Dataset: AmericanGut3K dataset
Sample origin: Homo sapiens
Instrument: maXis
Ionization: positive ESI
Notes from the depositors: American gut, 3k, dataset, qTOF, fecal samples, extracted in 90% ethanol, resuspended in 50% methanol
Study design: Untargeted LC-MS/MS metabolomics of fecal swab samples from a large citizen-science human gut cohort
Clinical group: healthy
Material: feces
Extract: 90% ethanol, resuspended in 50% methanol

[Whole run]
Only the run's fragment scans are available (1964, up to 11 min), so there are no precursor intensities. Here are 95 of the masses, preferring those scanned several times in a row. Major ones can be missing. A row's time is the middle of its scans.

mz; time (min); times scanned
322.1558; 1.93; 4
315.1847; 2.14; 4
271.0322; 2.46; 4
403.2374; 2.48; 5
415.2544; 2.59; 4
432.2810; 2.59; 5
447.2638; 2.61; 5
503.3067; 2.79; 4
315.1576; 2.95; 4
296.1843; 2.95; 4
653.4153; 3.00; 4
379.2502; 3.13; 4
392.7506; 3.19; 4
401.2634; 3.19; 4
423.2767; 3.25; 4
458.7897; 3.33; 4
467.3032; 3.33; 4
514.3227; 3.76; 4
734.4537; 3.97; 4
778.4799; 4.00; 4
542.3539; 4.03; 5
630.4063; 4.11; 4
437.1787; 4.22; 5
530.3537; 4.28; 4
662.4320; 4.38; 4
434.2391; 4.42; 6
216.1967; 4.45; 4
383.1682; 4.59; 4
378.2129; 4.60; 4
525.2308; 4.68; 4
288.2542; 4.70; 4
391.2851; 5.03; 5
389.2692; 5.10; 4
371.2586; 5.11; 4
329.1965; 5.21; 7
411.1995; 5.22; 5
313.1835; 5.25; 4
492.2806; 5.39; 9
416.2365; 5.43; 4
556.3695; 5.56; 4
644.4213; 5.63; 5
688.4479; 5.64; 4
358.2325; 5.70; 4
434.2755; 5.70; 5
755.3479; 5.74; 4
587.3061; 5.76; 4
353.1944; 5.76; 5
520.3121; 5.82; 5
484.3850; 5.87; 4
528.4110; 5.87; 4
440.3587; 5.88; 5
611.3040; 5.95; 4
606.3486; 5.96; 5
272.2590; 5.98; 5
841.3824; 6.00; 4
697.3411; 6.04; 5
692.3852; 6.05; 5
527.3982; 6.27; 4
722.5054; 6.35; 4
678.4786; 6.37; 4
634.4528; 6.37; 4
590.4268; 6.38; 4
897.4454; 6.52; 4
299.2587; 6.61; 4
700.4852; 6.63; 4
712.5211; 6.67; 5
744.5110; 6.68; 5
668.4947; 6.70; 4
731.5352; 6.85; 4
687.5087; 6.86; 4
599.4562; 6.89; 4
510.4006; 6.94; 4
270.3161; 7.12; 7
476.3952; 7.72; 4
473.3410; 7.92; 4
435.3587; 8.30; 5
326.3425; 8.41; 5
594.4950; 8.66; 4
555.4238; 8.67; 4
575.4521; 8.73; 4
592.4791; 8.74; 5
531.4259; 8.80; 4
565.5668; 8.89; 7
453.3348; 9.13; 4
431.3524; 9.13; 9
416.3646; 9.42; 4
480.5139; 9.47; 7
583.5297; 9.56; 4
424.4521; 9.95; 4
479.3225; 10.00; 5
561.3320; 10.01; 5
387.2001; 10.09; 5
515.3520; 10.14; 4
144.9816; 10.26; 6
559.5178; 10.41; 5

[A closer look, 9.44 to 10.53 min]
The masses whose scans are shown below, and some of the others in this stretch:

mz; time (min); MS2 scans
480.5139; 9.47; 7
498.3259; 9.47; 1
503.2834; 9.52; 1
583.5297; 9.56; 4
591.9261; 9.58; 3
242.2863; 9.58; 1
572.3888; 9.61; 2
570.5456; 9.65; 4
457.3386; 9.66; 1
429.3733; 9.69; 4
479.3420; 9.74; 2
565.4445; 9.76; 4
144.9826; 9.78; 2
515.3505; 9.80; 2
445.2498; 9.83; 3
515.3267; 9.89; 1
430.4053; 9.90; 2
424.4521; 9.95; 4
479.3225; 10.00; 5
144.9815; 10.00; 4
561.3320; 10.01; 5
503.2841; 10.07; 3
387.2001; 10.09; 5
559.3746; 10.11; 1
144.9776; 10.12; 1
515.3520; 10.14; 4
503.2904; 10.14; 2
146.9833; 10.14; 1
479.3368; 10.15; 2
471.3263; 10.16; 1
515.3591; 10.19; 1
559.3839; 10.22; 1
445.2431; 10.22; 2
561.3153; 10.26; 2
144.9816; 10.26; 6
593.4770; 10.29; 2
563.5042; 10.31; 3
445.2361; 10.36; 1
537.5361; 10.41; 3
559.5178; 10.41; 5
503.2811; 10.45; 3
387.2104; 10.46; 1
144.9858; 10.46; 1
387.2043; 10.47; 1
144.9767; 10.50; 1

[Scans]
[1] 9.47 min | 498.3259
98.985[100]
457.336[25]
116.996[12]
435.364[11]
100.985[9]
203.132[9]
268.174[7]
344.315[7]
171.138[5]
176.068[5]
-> By mass alone: 171.138 C10H19O2+. No confident formula. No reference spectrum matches.

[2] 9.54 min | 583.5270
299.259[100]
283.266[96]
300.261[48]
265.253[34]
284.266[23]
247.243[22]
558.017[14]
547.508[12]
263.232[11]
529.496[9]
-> Ion formula C36H71O5+; adduct and structure open. This scan alone may not settle the call.

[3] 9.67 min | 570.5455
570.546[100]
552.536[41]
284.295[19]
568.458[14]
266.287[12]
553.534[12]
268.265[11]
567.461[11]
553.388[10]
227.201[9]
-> Probably Cer 35:0;O3, C35H71NO4, as [M+H]+.

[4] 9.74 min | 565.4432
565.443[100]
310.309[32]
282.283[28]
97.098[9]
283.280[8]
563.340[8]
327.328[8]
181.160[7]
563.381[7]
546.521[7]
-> Best ion formula, uncertain: C32H62NaO6+. Another ion of the same compound would help confirm this.

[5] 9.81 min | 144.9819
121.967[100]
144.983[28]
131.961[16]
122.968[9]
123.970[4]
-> Likely inorganic or metal-containing ion.

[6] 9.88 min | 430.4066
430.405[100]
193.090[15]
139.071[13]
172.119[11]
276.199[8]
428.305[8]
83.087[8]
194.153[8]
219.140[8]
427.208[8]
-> Best ion formula, uncertain: C29H52NO+. This scan alone may not settle the call.

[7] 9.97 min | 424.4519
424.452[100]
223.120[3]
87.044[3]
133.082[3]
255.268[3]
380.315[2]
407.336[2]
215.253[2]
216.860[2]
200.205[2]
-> Best ion formula, uncertain: C28H58NO+. This scan alone may not settle the call.

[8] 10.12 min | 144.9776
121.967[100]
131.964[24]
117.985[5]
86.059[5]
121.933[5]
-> Likely inorganic or metal-containing ion. This scan alone may not settle the call.

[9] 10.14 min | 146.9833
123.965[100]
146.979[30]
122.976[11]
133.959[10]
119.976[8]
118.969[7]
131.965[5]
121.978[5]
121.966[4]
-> Likely inorganic or metal-containing ion.

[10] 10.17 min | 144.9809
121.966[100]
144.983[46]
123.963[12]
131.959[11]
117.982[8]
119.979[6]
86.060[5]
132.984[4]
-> Likely inorganic or metal-containing ion.

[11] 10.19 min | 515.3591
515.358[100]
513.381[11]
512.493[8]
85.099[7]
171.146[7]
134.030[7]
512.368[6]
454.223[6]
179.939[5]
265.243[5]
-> Best ion formula, uncertain: C28H51O8+. This scan alone may not settle the call.

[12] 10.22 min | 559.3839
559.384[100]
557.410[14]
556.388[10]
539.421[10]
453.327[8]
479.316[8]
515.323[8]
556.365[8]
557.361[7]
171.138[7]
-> By mass alone: 171.138 C10H19O2+. No confident formula. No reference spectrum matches.

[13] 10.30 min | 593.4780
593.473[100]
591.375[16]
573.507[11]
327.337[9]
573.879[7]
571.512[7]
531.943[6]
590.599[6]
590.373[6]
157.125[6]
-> Best ion formula, uncertain: C36H65O6+. This scan alone may not settle the call.

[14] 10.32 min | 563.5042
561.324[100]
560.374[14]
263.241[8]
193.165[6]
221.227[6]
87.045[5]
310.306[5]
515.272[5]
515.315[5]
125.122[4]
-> Ion formula C36H67O4+; adduct and structure open. This scan alone may not settle the call. Much of the strong signal is not assigned to this ion.

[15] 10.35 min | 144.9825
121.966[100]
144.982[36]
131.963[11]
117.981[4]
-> Likely inorganic or metal-containing ion.

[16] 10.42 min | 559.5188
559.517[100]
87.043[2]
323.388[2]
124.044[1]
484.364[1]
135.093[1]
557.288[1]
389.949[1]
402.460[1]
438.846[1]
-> Best ion formula, uncertain: C34H68N2NaO2+. Another ion of the same compound would help confirm this.

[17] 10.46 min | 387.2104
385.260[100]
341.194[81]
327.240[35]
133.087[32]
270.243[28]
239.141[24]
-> Best ion formula, uncertain: C22H31N2O2S+. This scan alone may not settle the call.

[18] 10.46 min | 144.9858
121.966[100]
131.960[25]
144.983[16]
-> Likely inorganic or metal-containing ion. This scan alone may not settle the call.

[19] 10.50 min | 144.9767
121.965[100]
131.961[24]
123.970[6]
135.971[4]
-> Likely inorganic or metal-containing ion. This scan alone may not settle the call.

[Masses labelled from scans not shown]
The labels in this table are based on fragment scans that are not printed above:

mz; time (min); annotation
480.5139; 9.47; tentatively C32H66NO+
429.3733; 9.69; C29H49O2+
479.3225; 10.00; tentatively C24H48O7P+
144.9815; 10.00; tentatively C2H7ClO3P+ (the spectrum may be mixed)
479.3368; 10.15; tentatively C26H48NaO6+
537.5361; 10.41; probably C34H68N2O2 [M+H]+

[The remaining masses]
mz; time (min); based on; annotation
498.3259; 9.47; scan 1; unlabelled
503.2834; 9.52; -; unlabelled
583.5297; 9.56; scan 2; probably C36H71O5+
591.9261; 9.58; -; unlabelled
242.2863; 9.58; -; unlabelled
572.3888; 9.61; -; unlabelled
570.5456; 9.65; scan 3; likely Cer 35:0;O3, C35H71NO4 [M+H]+
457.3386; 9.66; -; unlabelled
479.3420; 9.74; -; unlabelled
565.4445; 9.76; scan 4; tentatively C32H62NaO6+
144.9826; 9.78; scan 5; probably an inorganic or metal-containing ion
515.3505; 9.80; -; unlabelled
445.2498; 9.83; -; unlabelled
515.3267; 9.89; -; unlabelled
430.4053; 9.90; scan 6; tentatively C29H52NO+
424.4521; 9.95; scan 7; tentatively C28H58NO+
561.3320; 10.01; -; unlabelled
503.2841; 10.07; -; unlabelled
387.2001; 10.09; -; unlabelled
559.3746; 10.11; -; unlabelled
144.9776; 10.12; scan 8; probably an inorganic or metal-containing ion
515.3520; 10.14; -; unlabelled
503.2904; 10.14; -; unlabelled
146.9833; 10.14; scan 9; probably an inorganic or metal-containing ion
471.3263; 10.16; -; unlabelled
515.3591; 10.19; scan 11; tentatively C28H51O8+
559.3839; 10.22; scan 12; unlabelled
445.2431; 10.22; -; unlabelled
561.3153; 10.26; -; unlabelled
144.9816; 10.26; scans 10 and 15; probably an inorganic or metal-containing ion
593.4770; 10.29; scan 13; tentatively C36H65O6+
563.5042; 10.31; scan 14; probably C36H67O4+ (the spectrum may be mixed)
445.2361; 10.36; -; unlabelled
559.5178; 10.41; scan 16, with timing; probably [M+Na]+ of the molecule that gives 537.5361 (C34H68N2O2)
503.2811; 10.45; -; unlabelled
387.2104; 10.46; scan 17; tentatively C22H31N2O2S+
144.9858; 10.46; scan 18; probably an inorganic or metal-containing ion
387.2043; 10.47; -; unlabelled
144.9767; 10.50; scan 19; probably an inorganic or metal-containing ion

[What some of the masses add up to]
- At 10.41 min, 2 masses probably come from one molecule, C34H68N2O2: 537.5361 [M+H]+ and 559.5178 [M+Na]+.